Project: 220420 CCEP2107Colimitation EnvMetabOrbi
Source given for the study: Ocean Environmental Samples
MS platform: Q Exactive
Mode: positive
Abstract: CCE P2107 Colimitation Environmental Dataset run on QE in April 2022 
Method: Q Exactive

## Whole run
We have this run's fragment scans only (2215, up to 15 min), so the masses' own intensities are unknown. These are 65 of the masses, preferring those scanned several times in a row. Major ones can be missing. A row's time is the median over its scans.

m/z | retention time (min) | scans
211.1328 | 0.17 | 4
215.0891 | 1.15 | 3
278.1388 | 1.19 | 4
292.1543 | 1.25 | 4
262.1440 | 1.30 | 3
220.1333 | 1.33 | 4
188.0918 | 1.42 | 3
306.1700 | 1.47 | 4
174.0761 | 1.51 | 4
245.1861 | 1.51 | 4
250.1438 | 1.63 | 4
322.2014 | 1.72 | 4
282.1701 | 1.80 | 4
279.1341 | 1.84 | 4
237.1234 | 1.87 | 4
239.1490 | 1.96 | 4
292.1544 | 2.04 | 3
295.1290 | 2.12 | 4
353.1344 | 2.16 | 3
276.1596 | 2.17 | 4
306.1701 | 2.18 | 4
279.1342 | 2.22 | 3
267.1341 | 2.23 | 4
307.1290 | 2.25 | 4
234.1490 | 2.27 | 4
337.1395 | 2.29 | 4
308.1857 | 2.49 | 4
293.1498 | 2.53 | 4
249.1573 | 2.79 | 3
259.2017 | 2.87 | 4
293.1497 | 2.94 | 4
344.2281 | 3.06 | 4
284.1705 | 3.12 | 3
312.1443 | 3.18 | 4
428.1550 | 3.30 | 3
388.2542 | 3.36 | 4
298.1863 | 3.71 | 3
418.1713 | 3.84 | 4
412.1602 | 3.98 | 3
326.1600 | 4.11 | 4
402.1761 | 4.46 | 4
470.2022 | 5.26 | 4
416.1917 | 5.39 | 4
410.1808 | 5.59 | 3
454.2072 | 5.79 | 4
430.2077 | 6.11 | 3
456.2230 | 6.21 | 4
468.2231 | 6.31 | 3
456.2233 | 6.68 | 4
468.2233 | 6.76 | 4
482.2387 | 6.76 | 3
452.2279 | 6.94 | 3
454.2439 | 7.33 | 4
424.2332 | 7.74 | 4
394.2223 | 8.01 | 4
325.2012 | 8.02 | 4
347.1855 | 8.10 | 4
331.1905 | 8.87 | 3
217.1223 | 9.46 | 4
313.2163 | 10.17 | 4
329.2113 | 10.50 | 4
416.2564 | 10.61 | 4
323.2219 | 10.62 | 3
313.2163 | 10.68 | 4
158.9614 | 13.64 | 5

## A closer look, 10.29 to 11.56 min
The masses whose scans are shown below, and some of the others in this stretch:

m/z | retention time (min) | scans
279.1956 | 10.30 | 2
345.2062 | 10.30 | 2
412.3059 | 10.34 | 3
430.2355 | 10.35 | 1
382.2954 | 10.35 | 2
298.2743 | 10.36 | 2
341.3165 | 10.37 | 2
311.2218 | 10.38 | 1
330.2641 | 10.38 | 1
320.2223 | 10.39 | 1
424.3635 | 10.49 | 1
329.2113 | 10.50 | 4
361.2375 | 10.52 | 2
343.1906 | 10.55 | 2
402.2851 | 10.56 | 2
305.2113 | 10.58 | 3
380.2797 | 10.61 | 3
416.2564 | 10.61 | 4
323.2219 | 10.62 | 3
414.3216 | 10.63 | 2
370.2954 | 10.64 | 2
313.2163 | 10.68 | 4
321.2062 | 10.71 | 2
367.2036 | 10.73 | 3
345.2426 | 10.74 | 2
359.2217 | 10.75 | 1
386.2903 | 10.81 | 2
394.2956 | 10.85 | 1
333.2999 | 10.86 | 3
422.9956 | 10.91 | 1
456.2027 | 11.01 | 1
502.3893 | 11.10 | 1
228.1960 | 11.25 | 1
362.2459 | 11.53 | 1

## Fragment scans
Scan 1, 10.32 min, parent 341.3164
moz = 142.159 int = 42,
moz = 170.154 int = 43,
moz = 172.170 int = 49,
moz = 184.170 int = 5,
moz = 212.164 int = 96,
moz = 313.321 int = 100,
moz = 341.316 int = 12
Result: C20H41N2O2+; most likely C20H40N2O2 as [M+H]+. No structure assigned.
Assigned peaks: 142.159 = C9H20N+; 170.154 = C10H20NO+; 172.170 = C10H22NO+; 184.170 = C11H22NO+; 212.164 = C12H22NO2+; 313.321 = C19H41N2O+; 341.316 = C20H41N2O2+ (precursor)

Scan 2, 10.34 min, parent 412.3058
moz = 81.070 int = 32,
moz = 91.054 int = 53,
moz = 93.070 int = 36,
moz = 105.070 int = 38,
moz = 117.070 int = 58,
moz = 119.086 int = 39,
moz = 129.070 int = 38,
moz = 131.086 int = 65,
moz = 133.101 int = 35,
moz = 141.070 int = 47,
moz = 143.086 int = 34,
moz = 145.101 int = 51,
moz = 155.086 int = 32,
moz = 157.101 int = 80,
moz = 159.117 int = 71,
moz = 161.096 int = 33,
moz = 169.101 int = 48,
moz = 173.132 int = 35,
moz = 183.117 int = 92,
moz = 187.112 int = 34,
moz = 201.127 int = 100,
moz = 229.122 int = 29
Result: Ion formula C23H42NO5+; adduct and structure open.
Assigned peaks: 81.070 = C6H9+; 91.054 = C7H7+; 93.070 = C7H9+; 105.070 = C8H9+; 117.070 = C9H9+; 119.086 = C9H11+; 129.070 = C10H9+; 131.086 = C10H11+; 133.101 = C10H13+; 141.070 = C11H9+; 143.086 = C11H11+; 145.101 = C11H13+; 155.086 = C12H11+; 157.101 = C12H13+; 159.117 = C12H15+; 161.096 = C11H13O+; 169.101 = C13H13+; 173.132 = C13H17+; 183.117 = C14H15+; 187.112 = C13H15O+; 201.127 = C14H17O+

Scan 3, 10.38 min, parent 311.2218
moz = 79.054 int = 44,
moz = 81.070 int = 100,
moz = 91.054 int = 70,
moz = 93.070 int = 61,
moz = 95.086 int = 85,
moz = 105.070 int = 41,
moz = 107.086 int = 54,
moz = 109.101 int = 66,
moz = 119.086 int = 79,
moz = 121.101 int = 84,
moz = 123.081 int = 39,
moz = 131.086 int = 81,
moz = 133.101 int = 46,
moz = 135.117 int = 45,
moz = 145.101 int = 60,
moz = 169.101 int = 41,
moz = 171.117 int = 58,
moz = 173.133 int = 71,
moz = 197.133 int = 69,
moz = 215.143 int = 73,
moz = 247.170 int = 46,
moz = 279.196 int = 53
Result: Ion formula C18H31O4+; adduct and structure open.
Assigned peaks: 79.054 = C6H7+; 81.070 = C6H9+; 91.054 = C7H7+; 93.070 = C7H9+; 95.086 = C7H11+; 105.070 = C8H9+; 107.086 = C8H11+; 109.101 = C8H13+; 119.086 = C9H11+; 121.101 = C9H13+; 123.081 = C8H11O+; 131.086 = C10H11+; 133.101 = C10H13+; 135.117 = C10H15+; 145.101 = C11H13+; 169.101 = C13H13+; 171.117 = C13H15+; 197.133 = C15H17+; 215.143 = C15H19O+; 247.170 = C16H23O2+; 279.196 = C17H27O3+

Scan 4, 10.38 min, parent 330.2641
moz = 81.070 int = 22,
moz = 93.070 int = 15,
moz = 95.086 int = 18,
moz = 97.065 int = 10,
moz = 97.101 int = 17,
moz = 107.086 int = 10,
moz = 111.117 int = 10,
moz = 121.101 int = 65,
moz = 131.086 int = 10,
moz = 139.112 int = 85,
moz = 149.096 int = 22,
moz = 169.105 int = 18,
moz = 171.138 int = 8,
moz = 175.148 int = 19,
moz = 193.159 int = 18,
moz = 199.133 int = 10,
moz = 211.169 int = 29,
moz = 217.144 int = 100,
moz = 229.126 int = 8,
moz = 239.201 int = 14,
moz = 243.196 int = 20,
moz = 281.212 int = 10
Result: Ion formula C18H36NO4+; adduct and structure open.
Assigned peaks: 81.070 = C6H9+; 93.070 = C7H9+; 95.086 = C7H11+; 97.065 = C6H9O+; 97.101 = C7H13+; 107.086 = C8H11+; 111.117 = C8H15+; 121.101 = C9H13+; 131.086 = C10H11+; 139.112 = C9H15O+; 149.096 = C10H13O+; 171.138 = C10H19O2+; 175.148 = C13H19+; 199.133 = C11H19O3+; 211.169 = C13H23O2+; 217.144 = C11H21O4+; 239.201 = C15H27O2+; 243.196 = C14H27O3+; 281.212 = C17H29O3+

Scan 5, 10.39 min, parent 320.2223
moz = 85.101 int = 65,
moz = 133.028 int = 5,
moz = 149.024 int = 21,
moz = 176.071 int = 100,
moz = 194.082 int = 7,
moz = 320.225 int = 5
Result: Ion formula C19H30NO3+; adduct and structure open. Class: Benzene and substituted derivatives.
Assigned peaks: 85.101 = C6H13+; 133.028 = C8H5O2+; 149.024 = C8H5O3+; 176.071 = C10H10NO2+; 194.082 = C10H12NO3+; 320.225 = C19H30NO3+ (precursor)

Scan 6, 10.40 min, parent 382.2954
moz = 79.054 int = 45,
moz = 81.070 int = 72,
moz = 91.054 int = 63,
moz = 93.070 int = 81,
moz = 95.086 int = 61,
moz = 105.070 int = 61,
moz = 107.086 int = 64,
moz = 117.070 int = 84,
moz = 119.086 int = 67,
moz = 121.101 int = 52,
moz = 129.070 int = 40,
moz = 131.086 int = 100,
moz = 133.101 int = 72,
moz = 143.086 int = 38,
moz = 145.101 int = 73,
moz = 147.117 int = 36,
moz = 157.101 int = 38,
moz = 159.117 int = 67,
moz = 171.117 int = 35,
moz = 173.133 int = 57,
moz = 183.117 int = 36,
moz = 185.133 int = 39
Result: Ion formula C22H40NO4+; adduct and structure open.
Assigned peaks: 79.054 = C6H7+; 81.070 = C6H9+; 91.054 = C7H7+; 93.070 = C7H9+; 95.086 = C7H11+; 105.070 = C8H9+; 107.086 = C8H11+; 117.070 = C9H9+; 119.086 = C9H11+; 121.101 = C9H13+; 129.070 = C10H9+; 131.086 = C10H11+; 133.101 = C10H13+; 143.086 = C11H11+; 145.101 = C11H13+; 147.117 = C11H15+; 157.101 = C12H13+; 159.117 = C12H15+; 171.117 = C13H15+; 173.133 = C13H17+; 183.117 = C14H15+; 185.133 = C14H17+

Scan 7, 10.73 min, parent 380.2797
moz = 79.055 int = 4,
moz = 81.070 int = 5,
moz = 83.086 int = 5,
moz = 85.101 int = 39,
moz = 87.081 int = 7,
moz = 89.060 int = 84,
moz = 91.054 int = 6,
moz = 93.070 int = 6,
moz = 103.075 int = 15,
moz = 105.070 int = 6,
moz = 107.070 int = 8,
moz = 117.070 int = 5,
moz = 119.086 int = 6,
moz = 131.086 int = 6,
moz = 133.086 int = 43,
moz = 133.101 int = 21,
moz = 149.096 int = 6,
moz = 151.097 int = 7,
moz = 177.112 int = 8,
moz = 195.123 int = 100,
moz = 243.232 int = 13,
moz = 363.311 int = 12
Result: C22H38NO4+; most likely C22H34O4 as [M+NH4]+. No structure assigned.
Assigned peaks: 79.055 = C6H7+; 81.070 = C6H9+; 83.086 = C6H11+; 85.101 = C6H13+; 87.081 = C5H11O+; 91.054 = C7H7+; 93.070 = C7H9+; 103.075 = C5H11O2+; 105.070 = C8H9+; 107.070 = C4H11O3+; 117.070 = C9H9+; 119.086 = C9H11+; 131.086 = C10H11+; 133.101 = C10H13+; 149.096 = C10H13O+; 151.097 = C6H15O4+; 243.232 = C15H31O2+

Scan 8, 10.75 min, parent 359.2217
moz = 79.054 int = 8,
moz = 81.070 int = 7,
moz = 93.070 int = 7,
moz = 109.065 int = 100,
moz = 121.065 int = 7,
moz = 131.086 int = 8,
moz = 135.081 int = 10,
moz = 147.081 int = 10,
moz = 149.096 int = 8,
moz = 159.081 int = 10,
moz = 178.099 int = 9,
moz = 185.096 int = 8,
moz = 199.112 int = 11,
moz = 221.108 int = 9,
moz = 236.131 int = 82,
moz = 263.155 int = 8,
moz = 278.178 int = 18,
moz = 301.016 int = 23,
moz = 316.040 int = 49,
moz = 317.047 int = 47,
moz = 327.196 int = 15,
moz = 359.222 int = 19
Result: C22H31O4+; most likely C22H30O4 as [M+H]+. No structure assigned. Much of the strong signal is not assigned to this ion.

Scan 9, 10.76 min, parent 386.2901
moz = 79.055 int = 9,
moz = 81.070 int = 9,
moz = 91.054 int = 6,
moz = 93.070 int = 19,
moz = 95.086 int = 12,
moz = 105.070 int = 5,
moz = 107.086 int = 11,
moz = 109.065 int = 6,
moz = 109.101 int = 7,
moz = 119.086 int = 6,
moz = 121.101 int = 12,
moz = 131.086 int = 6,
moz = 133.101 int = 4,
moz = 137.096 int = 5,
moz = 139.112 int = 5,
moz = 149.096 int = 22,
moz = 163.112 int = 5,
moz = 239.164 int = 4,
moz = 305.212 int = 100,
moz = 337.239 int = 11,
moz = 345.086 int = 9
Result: Best ion formula, uncertain: C21H40NO5+.
Assigned peaks: 79.055 = C6H7+; 81.070 = C6H9+; 91.054 = C7H7+; 93.070 = C7H9+; 95.086 = C7H11+; 105.070 = C8H9+; 107.086 = C8H11+; 109.065 = C7H9O+; 109.101 = C8H13+; 119.086 = C9H11+; 121.101 = C9H13+; 131.086 = C10H11+; 133.101 = C10H13+; 137.096 = C9H13O+; 139.112 = C9H15O+; 149.096 = C10H13O+; 163.112 = C11H15O+; 239.164 = C14H23O3+; 305.212 = C19H29O3+

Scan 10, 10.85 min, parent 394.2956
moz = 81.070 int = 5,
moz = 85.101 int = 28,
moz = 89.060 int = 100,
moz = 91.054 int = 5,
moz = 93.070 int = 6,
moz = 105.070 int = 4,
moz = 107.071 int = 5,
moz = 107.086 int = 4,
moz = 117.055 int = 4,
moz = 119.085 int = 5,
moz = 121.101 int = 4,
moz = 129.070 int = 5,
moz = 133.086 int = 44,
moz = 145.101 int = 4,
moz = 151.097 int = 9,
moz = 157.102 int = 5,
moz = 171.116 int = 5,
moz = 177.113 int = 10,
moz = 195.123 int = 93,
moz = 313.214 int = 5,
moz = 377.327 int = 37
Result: By mass alone: 151.097 C6H15O4+, 133.086 C6H13O3+, 129.070 C10H9+, 93.070 C7H9+, 89.060 C4H9O2+, 85.101 C6H13+.

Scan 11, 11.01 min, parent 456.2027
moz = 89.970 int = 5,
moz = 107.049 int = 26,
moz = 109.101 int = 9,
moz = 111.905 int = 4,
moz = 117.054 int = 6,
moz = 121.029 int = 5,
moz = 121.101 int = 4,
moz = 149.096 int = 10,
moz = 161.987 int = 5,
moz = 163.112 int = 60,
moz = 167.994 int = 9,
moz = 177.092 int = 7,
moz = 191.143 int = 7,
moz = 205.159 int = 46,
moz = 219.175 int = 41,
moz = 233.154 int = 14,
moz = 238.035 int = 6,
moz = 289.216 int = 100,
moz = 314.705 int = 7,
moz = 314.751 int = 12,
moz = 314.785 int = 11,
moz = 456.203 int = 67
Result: Best ion formula, uncertain: C26H34NO2S2+.
Assigned peaks: 107.049 = C7H7O+; 109.101 = C8H13+; 121.029 = C7H5O2+; 121.101 = C9H13+; 149.096 = C10H13O+; 163.112 = C11H15O+; 167.994 = C7H6NS2+; 177.092 = C11H13O2+; 191.143 = C13H19O+; 205.159 = C14H21O+; 219.175 = C15H23O+; 233.154 = C15H21O2+; 238.035 = C11H12NOS2+; 289.216 = C19H29O2+; 456.203 = C26H34NO2S2+ (precursor)

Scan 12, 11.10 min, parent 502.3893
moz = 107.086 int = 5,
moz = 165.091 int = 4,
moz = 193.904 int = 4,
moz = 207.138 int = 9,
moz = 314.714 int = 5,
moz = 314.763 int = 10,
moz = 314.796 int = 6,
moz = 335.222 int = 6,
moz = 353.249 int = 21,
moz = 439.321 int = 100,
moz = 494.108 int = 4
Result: Best ion formula, uncertain: C31H52NO4+.
Assigned peaks: 107.086 = C8H11+; 165.091 = C10H13O2+; 207.138 = C13H19O2+; 335.222 = C20H31O4+; 439.321 = C29H43O3+

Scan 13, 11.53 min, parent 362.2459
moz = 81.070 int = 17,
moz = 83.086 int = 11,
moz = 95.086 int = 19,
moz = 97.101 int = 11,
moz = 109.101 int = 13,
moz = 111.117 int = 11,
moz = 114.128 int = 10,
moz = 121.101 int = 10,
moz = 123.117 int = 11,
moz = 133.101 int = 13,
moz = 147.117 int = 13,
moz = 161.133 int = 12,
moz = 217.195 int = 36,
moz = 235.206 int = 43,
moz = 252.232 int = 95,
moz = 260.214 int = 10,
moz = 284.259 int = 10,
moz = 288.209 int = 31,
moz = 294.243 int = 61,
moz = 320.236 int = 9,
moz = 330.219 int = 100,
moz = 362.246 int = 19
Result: Tentative formulas, best first: C18H37NO4P+, score 0.10. Mass differences fit CH4O to 330.219. By mass alone: 161.133 C12H17+, 147.117 C11H15+, 133.101 C10H13+, 123.117 C9H15+, 121.101 C9H13+, 114.128 C7H16N+, 111.117 C8H15+, 109.101 C8H13+, 97.101 C7H13+, 95.086 C7H11+, 83.086 C6H11+, 81.070 C6H9+.

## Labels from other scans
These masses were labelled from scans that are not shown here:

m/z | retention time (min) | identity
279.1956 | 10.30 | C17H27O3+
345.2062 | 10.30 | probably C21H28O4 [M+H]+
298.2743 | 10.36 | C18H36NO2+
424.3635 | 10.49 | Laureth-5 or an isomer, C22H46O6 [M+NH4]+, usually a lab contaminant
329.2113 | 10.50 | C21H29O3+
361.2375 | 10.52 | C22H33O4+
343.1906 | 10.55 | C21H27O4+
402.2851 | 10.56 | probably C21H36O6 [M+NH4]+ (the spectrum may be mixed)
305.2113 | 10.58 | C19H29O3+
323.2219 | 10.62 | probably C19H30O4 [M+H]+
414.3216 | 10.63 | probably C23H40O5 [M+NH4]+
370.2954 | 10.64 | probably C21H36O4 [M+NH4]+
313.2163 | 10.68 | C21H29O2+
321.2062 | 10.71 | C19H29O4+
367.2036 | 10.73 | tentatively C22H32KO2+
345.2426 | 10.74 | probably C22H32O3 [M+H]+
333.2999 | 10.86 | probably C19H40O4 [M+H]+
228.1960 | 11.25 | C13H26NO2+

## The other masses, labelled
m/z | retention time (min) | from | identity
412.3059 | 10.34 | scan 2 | C23H42NO5+
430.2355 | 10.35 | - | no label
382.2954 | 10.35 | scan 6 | C22H40NO4+
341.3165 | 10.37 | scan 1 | probably C20H40N2O2 [M+H]+
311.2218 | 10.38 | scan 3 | C18H31O4+
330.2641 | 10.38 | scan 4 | C18H36NO4+
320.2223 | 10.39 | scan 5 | C19H30NO3+
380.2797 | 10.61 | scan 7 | probably C22H34O4 [M+NH4]+
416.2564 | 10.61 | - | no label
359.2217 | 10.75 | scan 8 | probably C22H30O4 [M+H]+ (the spectrum may be mixed)
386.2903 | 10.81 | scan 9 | tentatively C21H40NO5+
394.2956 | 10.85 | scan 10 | no label
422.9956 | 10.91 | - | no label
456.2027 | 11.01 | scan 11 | tentatively C26H34NO2S2+
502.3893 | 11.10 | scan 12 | tentatively C31H52NO4+
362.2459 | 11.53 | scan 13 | no label